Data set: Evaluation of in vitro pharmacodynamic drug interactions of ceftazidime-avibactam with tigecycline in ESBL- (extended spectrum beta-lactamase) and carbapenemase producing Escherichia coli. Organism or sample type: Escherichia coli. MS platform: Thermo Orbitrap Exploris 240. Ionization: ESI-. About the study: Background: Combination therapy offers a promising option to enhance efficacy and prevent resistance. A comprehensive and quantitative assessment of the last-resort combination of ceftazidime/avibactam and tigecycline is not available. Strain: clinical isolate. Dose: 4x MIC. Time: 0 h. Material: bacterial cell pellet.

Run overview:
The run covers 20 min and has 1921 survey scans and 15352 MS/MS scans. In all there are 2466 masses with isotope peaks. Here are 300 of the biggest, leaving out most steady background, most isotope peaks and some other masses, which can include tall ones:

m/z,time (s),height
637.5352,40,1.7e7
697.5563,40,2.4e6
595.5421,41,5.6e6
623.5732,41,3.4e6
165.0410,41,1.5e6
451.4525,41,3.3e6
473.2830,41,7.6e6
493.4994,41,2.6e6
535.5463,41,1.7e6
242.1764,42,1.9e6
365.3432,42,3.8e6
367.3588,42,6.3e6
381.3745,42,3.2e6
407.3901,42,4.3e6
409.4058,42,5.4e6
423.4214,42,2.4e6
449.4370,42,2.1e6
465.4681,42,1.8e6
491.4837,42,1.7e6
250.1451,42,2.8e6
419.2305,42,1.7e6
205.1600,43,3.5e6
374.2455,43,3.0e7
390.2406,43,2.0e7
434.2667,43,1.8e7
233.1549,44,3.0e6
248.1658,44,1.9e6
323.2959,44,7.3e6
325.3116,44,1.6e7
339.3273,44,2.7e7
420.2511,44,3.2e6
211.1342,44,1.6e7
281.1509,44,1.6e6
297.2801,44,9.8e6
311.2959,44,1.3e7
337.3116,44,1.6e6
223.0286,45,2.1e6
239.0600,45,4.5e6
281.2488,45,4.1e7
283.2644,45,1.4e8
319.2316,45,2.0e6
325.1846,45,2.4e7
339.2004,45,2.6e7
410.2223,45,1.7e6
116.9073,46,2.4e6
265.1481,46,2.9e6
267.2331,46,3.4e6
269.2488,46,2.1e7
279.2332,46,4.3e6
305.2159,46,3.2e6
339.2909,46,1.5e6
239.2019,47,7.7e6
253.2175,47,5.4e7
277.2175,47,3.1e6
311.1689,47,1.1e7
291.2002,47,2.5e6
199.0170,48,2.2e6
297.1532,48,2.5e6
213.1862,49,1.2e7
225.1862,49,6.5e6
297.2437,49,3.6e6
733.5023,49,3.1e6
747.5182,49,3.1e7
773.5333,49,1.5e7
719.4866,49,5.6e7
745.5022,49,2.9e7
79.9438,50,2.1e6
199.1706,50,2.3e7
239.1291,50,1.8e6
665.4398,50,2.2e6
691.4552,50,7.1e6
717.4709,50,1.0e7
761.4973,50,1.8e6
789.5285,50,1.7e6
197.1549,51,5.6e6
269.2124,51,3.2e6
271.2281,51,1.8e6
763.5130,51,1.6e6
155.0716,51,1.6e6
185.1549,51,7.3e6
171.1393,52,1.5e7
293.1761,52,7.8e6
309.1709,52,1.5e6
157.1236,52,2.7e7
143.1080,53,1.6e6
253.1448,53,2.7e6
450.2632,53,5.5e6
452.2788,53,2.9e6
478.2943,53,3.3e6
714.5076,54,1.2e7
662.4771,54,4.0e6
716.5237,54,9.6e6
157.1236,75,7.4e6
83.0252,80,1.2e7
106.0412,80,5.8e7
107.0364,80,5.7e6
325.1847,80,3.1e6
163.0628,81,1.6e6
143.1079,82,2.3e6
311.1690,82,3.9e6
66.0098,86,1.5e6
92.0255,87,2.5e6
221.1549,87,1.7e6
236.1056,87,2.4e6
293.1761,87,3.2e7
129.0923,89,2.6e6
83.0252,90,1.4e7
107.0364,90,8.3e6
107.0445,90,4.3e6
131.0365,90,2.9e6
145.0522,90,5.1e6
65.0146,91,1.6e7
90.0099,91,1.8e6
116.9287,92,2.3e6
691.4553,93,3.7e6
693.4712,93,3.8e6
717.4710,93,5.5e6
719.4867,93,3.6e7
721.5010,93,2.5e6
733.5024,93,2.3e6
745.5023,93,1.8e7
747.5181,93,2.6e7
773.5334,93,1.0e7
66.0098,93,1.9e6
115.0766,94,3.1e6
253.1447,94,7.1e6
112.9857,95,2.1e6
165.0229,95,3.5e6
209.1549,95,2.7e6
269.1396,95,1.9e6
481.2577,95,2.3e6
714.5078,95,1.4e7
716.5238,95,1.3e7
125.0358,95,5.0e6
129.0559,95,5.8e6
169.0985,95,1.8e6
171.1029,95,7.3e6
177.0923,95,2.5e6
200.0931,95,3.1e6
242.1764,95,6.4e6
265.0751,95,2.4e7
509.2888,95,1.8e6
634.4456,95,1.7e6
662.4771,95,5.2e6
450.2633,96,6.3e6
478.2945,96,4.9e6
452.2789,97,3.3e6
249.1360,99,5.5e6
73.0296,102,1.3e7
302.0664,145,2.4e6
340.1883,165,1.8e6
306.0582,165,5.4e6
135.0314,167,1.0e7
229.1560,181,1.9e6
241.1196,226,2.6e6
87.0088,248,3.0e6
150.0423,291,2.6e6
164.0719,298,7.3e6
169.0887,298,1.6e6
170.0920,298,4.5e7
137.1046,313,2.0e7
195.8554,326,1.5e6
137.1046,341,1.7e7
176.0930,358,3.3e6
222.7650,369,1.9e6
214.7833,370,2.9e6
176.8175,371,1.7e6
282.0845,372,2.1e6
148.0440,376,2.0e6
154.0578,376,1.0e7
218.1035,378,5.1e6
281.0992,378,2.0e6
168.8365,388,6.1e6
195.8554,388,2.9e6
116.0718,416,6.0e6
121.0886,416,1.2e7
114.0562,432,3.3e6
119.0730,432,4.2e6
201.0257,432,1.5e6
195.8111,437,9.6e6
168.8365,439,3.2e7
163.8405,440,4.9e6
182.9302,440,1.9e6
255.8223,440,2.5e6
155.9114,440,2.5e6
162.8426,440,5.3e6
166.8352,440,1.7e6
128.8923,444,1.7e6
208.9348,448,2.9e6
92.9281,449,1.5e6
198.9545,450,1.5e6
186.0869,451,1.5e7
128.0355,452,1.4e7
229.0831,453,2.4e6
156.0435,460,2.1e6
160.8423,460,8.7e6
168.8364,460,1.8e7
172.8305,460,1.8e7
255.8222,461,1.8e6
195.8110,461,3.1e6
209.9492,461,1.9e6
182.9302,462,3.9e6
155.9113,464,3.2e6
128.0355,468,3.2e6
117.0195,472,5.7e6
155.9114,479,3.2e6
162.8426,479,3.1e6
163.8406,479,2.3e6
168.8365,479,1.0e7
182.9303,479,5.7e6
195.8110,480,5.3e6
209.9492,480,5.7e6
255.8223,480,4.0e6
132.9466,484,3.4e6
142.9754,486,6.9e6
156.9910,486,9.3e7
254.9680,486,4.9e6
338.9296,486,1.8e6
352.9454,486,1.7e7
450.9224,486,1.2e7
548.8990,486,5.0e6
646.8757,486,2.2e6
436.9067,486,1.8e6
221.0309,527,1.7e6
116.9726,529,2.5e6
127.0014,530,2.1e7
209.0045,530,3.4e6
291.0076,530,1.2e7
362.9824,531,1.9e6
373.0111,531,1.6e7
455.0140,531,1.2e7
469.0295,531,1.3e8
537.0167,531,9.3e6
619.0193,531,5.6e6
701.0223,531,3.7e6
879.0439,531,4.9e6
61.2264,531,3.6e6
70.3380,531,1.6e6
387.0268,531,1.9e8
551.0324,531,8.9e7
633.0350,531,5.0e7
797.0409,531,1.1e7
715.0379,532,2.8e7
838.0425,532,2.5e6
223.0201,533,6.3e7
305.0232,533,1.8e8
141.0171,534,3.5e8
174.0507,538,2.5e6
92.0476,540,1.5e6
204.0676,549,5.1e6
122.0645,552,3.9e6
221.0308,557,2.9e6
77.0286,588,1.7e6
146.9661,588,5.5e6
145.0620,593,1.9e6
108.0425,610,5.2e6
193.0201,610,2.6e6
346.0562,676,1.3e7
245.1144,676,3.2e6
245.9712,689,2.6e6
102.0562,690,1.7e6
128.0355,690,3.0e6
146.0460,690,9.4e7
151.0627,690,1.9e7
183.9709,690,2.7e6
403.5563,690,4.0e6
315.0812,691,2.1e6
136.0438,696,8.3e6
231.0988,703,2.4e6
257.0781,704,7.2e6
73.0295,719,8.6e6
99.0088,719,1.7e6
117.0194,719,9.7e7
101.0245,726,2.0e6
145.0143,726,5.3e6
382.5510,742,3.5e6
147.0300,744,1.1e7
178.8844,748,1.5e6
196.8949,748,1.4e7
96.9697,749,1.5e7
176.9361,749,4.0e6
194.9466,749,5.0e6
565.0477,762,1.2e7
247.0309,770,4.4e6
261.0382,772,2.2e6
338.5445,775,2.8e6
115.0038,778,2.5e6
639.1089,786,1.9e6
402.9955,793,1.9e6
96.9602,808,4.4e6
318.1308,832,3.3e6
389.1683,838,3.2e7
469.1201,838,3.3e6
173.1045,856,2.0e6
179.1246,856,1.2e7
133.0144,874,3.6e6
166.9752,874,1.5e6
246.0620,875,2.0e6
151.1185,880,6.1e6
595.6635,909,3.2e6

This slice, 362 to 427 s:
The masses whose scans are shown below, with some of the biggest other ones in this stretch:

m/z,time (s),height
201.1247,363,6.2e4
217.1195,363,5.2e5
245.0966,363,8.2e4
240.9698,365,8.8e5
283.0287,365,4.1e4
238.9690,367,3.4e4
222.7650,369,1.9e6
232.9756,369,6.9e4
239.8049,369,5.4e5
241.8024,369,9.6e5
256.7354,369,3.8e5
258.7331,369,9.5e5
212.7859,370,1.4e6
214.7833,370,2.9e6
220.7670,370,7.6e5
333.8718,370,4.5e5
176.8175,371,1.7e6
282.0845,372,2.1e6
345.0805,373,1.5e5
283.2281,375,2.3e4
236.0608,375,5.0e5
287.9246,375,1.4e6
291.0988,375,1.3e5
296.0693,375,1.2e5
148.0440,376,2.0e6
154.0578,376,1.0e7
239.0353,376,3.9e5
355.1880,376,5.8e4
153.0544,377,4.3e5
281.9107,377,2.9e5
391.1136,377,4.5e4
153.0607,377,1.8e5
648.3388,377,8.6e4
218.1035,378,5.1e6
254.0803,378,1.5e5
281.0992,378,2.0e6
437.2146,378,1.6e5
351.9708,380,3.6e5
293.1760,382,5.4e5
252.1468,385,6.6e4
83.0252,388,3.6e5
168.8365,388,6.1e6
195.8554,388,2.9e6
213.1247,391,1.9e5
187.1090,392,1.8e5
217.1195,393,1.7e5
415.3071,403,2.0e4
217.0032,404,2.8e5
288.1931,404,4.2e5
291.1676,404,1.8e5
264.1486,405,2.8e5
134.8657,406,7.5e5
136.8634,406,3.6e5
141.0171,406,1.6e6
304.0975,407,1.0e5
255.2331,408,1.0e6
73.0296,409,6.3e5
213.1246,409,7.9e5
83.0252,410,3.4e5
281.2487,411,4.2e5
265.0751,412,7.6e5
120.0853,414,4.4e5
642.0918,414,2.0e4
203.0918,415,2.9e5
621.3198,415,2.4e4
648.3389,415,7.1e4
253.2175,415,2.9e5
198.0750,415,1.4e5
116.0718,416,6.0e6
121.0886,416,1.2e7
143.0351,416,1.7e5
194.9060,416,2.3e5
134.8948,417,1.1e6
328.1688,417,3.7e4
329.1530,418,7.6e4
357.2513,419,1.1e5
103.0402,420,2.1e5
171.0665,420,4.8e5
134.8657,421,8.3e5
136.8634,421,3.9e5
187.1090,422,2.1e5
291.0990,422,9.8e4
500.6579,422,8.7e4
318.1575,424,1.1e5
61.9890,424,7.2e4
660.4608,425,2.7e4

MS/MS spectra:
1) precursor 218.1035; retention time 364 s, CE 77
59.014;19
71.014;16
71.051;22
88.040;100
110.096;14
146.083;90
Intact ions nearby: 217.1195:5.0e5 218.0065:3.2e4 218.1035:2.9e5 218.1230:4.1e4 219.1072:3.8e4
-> Neutral formula C9H17NO5 ([M-H]-); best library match pantothenic acid, SMILES CC(C)(CO)C(O)C(=O)NCCC(=O)O. A positional isomer or stereoisomer could give the same spectrum. Compound class: Organic oxygen compounds / Organooxygen compounds.
Fragment ions: 146.083: C6H12NO3- (piece *NC(=O)C(O)C(C)(C)CO); 88.040: C3H6NO2-; 71.051: C4H7O- (piece *C(C)(C)CO); 71.014: C3H3O2-; 59.014: C2H3O2- acetate or sugar cross-ring ion

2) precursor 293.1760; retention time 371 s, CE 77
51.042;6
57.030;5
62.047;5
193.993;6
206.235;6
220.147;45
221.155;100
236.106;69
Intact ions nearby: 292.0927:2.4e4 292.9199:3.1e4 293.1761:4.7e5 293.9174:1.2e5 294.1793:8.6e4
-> Formula only (level 4): ion C17H25O4-; adduct uncertain.
Fragment ions: 236.106: C13H16O4-•; 221.155: C14H21O2- (loss of C3H4O2); 220.147: C14H20O2-•

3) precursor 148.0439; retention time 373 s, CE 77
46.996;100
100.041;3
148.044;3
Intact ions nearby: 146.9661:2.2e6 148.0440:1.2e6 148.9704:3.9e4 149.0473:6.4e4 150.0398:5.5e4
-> [M-H]- of C5H11NO2S: Methionine, CSCCC(N)C(=O)O. Estimated probability 0.90.
Possible structures for C5H11NO2S [M-H]- (probability): Methionine, CSCCC(N)C(=O)O: 0.90; other: 0.10
Fragment ions: 148.044: C5H10NO2S- (precursor); 46.996: CH3S-

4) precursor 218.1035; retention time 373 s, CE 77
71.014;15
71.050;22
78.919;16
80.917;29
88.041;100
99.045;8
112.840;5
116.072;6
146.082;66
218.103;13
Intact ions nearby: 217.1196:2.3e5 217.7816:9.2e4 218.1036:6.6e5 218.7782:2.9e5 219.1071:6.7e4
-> Level 2: pantothenic acid | C9H17NO5 | [M-H]- | CC(C)(CO)C(O)C(=O)NCCC(=O)O. (Organooxygen compounds).
Fragment ions: 218.103: C9H16NO5- (precursor); 146.082: C6H12NO3- (piece *NC(=O)C(O)C(C)(C)CO); 116.072: C5H10NO2-; 99.045: C5H7O2-; 88.041: C3H6NO2-; 71.050: C4H7O- (piece *C(C)(C)CO); 71.014: C3H3O2-

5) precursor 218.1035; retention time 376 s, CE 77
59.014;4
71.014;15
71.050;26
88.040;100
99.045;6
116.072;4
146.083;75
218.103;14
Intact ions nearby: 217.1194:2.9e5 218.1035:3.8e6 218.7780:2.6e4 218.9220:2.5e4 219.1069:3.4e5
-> Putatively pantothenic acid (C9H17NO5, [M-H]-): CC(C)(CO)C(O)C(=O)NCCC(=O)O.
Fragment ions: 218.103: C9H16NO5- (precursor); 146.083: C6H12NO3- (piece *NC(=O)C(O)C(C)(C)CO); 116.072: C5H10NO2-; 99.045: C5H7O2-; 88.040: C3H6NO2-; 71.050: C4H7O- (piece *C(C)(C)CO); 71.014: C3H3O2-; 59.014: C2H3O2- acetate or sugar cross-ring ion

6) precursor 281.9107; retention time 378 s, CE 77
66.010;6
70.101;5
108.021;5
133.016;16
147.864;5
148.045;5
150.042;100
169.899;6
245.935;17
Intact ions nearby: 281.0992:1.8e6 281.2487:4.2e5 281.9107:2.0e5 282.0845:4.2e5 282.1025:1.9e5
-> Unassigned. The spectrum may be mixed.

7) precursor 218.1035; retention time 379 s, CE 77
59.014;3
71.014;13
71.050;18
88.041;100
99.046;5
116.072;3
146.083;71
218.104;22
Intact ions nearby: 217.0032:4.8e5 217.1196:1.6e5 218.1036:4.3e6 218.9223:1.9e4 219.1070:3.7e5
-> [M-H]-, C9H17NO5, CC(C)(CO)C(O)C(=O)NCCC(=O)O, pantothenic acid [level 2] Stereochemistry is not determined.
Fragment ions: 218.104: C9H16NO5- (precursor); 146.083: C6H12NO3- (piece *NC(=O)C(O)C(C)(C)CO); 116.072: C5H10NO2-; 99.046: C5H7O2-; 88.041: C3H6NO2-; 71.050: C4H7O- (piece *C(C)(C)CO); 71.014: C3H3O2-; 59.014: C2H3O2- acetate or sugar cross-ring ion

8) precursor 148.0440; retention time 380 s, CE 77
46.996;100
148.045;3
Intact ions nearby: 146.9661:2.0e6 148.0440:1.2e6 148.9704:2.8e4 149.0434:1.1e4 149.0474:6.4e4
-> [M-H]- of C5H11NO2S: Methionine, CSCCC(N)C(=O)O. Estimated probability 0.90. Class: Carboxylic acids and derivatives.
Possible structures for C5H11NO2S [M-H]- (probability): Methionine, CSCCC(N)C(=O)O: 0.90; other: 0.10
Fragment ions: 148.045: C5H10NO2S- (precursor); 46.996: CH3S-

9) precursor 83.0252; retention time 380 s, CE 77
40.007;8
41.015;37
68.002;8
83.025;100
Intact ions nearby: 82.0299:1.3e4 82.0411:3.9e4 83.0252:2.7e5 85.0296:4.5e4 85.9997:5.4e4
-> Ion C3H3N2O-, likely [M-H]- of C3H4N2O; structure open. Estimated probability 0.99.
Possible structures for C3H4N2O [M-H]- (probability): N-cyanoacetamide, CC(=O)NC#N: 0.43; other: 0.57
Fragment ions: 83.025: C3H3N2O- (precursor); 68.002: C2N2O-•

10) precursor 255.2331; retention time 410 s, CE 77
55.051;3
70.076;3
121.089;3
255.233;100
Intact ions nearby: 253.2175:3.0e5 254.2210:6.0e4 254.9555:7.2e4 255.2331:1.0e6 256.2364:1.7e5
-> Composition C16H31O2-; not identified further.

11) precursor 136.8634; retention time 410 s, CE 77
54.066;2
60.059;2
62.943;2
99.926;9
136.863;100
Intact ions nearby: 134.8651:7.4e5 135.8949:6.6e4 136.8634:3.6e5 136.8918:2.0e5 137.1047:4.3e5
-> Likely inorganic or metal-containing ion. A better scan would help confirm this. Estimated probability 0.74. The spectrum may be mixed.

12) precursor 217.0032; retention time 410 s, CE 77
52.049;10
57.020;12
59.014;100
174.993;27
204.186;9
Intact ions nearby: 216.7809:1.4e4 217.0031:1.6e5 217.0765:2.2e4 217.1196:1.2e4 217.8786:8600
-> Neutral losses: C2H2O to 174.993.

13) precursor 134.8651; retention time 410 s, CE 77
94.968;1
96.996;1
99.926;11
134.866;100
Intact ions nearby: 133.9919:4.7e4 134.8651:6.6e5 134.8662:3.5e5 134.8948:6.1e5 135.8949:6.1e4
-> Likely inorganic or metal-containing ion. A better scan would help confirm this. Estimated probability 0.78. The spectrum may be mixed.

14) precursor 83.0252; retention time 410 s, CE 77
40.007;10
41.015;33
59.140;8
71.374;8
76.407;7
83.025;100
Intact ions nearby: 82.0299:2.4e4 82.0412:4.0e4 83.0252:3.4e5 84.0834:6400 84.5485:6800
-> Ion C3H3N2O-, likely [M-H]- of C3H4N2O; structure open. Estimated probability 0.98.
Possible structures for C3H4N2O [M-H]- (probability): N-cyanoacetamide, CC(=O)NC#N: 0.21; 5-methyl-1,2,4-oxadiazole, Cc1ncno1: 0.04; other: 0.75

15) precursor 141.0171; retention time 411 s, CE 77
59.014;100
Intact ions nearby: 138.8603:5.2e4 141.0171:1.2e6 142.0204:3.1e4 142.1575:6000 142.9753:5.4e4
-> Ion formula probably C4H6NaO4-. This ion alone may not settle the call. Estimated probability 0.79.
Fragment ions: 59.014: C2H3O2- (loss of C2H3NaO2)

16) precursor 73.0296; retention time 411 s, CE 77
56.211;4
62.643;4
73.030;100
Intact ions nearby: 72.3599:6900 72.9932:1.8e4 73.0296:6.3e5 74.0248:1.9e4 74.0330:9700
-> Ion formula probably C3H5O2-. A better scan would help confirm this.

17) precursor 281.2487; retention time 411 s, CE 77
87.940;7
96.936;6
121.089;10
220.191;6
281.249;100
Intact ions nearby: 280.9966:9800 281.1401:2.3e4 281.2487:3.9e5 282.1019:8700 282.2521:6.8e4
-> Composition C18H33O2-; not identified further.

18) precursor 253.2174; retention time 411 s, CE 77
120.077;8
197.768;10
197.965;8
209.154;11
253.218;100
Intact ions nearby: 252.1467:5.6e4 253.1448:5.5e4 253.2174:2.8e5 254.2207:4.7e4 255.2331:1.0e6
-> Composition C16H29O2-; not identified further. A better scan would help confirm this.

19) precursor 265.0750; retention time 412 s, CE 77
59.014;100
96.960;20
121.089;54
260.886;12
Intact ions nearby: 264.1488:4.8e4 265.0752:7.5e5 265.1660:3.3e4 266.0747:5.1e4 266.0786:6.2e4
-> Ion C10H17O6S-, likely [M-H]- of C10H18O6S; structure open. A better scan would help confirm this. Estimated probability 0.73.
Fragment ions: 96.960: HO4S-; 59.014: C2H3O2-

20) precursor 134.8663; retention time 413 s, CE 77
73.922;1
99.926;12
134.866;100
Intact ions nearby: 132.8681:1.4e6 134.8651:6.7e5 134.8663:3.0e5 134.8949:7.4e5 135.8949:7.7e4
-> Likely inorganic or metal-containing ion. A better scan would help confirm this. Estimated probability 0.78. The spectrum may be mixed.

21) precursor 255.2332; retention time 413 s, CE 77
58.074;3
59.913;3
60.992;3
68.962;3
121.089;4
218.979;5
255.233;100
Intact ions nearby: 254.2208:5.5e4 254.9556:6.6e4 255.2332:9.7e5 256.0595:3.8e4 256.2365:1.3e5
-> Ion formula probably C16H31O2-.

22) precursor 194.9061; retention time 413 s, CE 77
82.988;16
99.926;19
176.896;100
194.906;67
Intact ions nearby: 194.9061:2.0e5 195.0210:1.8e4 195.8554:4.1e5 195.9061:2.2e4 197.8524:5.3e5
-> Likely inorganic or metal-containing ion. A better scan would help confirm this. Estimated probability 0.78.

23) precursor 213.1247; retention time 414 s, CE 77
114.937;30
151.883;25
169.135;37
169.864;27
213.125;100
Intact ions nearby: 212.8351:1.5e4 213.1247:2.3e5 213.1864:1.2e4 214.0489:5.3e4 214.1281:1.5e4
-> Ion C10H17N2O3-, likely [M-H]- of C10H18N2O3; structure open.

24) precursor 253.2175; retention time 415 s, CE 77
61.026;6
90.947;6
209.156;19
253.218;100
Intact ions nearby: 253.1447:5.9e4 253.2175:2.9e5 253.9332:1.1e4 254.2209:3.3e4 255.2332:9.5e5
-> Tentatively the lipid FA 16:1 (C16H30O2, [M-H]-). Estimated probability 0.52.
Fragment ions: 253.218: C16H29O2- (precursor); 209.156: C13H21O2- (loss of C3H8)

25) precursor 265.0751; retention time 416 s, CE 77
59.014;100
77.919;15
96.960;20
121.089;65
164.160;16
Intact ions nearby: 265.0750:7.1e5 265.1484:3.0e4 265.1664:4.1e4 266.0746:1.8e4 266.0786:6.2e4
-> Ion formula probably C10H17O6S-. A better scan would help confirm this. Estimated probability 0.78.
Fragment ions: 96.960: HO4S-; 59.014: C2H3O2-

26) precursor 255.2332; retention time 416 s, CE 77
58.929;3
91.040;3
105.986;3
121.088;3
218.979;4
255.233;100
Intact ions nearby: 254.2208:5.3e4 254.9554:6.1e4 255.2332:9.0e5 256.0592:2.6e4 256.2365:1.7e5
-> Ion formula probably C16H31O2-.

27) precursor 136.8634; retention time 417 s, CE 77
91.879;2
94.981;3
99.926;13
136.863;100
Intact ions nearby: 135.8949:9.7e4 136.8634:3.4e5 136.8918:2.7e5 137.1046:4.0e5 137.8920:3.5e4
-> Likely inorganic or metal-containing ion. A better scan would help confirm this. Estimated probability 0.77. The spectrum may be mixed.

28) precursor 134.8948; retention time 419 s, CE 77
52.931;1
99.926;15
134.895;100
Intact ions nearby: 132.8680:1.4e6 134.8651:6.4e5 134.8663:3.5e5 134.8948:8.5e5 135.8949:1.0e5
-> Likely inorganic or metal-containing ion. A better scan would help confirm this. Estimated probability 0.78. The spectrum may be mixed.

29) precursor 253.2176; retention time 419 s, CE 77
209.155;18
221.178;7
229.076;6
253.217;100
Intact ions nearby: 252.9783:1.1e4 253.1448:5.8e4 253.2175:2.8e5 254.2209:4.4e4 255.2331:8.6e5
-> Ion C16H29O2-, likely [M-H]- of C16H30O2; structure open. Estimated probability 0.78.
Fragment ions: 253.217: C16H29O2- (precursor); 209.155: C13H21O2- (loss of C3H8)

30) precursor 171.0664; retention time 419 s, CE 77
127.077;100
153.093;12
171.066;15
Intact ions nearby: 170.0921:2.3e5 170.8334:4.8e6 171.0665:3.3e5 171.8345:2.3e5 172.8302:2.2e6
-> Ion C8H11O4-, likely [M-H]- of C8H12O4; structure open. A better scan would help confirm this. Estimated probability 0.81. The spectrum may be mixed.
Possible structures for C8H12O4 [M-H]- (probability): 1,4-Cyclohexanedicarboxylic acid, O=C(O)C1CCC(C(=O)O)CC1: 0.31; other: 0.69
Fragment ions: 171.066: C8H11O4- (precursor); 127.077: C7H11O2- (loss of CO2)

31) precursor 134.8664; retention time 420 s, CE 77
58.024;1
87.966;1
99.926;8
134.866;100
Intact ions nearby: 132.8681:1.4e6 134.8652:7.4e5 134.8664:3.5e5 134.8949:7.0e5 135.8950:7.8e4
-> Likely inorganic or metal-containing ion. A better scan would help confirm this. Estimated probability 0.78. The spectrum may be mixed.

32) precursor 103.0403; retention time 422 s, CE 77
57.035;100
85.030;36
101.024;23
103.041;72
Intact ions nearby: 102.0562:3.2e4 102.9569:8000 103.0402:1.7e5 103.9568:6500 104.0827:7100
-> Composition C4H7O3-; not identified further. Estimated probability 1.00.
Fragment ions: 103.041: C4H7O3- (precursor); 85.030: C4H5O2- (loss of H2O); 57.035: C3H5O- (loss of CH2O2)

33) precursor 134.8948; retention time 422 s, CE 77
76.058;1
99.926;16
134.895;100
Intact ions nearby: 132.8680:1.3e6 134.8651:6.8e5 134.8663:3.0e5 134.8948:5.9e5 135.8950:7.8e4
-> Likely inorganic or metal-containing ion. A better scan would help confirm this. Estimated probability 0.78. The spectrum may be mixed.

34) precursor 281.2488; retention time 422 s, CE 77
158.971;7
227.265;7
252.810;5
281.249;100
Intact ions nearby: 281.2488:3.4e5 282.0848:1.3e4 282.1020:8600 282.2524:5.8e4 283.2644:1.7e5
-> Composition C18H33O2-; not identified further.

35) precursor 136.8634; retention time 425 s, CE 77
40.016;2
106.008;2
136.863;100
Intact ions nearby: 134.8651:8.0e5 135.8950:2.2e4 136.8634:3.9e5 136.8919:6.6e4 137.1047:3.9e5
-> Likely inorganic or metal-containing ion. A better scan would help confirm this. Estimated probability 0.77. The spectrum may be mixed.

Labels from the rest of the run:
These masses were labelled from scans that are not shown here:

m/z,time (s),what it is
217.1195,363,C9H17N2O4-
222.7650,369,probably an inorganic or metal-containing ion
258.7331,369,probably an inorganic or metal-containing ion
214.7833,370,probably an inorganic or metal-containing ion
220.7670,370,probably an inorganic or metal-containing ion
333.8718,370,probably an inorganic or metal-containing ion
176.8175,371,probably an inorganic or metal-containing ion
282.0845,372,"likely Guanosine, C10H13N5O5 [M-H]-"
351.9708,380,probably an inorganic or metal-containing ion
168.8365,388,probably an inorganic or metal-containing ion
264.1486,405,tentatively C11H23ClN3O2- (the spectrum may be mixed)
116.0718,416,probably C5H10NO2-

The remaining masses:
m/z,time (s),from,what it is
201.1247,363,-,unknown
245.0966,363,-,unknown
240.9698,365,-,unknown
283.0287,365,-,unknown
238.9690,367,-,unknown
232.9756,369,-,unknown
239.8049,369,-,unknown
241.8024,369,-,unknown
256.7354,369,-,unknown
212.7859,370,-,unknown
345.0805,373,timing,probably [M+NO3]- of the molecule that gives 282.0845 (likely Guanosine)
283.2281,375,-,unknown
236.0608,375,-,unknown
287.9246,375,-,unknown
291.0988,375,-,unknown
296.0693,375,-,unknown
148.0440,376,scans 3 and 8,"Methionine, C5H11NO2S [M-H]-"
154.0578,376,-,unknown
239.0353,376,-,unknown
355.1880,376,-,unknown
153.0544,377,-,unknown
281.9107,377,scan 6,unknown
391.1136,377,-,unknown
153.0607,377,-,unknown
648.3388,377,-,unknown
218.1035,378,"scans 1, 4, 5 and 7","putatively pantothenic acid, C9H17NO5 [M-H]-"
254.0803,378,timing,probably [M+Cl]- of the molecule that gives 218.1035 (putatively pantothenic acid)
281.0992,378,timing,probably [M+NO3]- of the molecule that gives 218.1035 (putatively pantothenic acid)
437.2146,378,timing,probably [2M-H]- of the molecule that gives 218.1035 (putatively pantothenic acid)
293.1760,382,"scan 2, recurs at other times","C17H25O4- (perhaps background, or a peak's tail)"
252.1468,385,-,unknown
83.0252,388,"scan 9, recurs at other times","probably C3H4N2O [M-H]- (perhaps background, or a peak's tail)"
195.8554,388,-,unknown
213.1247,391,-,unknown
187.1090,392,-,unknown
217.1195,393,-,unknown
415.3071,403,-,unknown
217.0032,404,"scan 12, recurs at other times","unknown (perhaps background, or a peak's tail)"
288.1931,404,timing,probably [M+CH3COO]- of the molecule that gives 264.1486 (tentatively C11H23N3O2)
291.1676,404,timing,probably [M+NO3]- of the molecule that gives 264.1486 (tentatively C11H23N3O2)
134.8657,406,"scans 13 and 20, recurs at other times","probably an inorganic or metal-containing ion (perhaps background, or a peak's tail)"
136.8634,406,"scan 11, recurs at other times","probably an inorganic or metal-containing ion (perhaps background, or a peak's tail)"
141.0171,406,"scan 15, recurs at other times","tentatively C4H6NaO4- (perhaps background, or a peak's tail)"
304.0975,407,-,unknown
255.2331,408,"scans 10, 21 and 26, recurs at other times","probably C16H31O2- (perhaps background, or a peak's tail)"
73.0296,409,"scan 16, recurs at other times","tentatively C3H5O2- (perhaps background, or a peak's tail)"
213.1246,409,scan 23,probably C10H18N2O3 [M-H]-
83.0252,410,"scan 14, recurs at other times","probably C3H4N2O [M-H]- (perhaps background, or a peak's tail)"
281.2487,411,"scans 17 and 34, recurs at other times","probably C18H33O2- (perhaps background, or a peak's tail)"
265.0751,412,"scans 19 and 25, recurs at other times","probably C10H18O6S [M-H]- (perhaps background, or a peak's tail)"
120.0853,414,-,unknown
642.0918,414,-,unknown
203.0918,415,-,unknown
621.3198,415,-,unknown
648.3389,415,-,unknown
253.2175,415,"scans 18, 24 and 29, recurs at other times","tentatively FA 16:1, C16H30O2 [M-H]- (perhaps background, or a peak's tail)"
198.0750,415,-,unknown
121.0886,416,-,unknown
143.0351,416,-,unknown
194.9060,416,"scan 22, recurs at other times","probably an inorganic or metal-containing ion (perhaps background, or a peak's tail)"
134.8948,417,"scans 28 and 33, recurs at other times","probably an inorganic or metal-containing ion (perhaps background, or a peak's tail)"
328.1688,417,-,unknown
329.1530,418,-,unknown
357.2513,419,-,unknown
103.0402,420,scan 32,C4H7O3-
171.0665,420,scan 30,probably C8H12O4 [M-H]- (the spectrum may be mixed)
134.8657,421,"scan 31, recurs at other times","probably an inorganic or metal-containing ion (perhaps background, or a peak's tail)"
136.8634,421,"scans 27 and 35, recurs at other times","probably an inorganic or metal-containing ion (perhaps background, or a peak's tail)"
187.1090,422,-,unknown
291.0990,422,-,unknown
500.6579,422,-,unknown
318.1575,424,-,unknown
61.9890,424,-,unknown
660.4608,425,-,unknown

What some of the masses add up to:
- At 372 s, 2 masses probably come from one molecule, likely Guanosine (C10H13N5O5): 282.0845 [M-H]- and 345.0805 [M+NO3]-.
- At 378 s, 4 masses probably come from one molecule, putatively pantothenic acid (C9H17NO5): 218.1035 [M-H]-, 254.0803 [M+Cl]-, 281.0992 [M+NO3]- and 437.2146 [2M-H]-.
- At 405 s, 3 masses probably come from one molecule, C11H23N3O2: 264.1486 [M+Cl]-, 288.1931 [M+CH3COO]- and 291.1676 [M+NO3]-.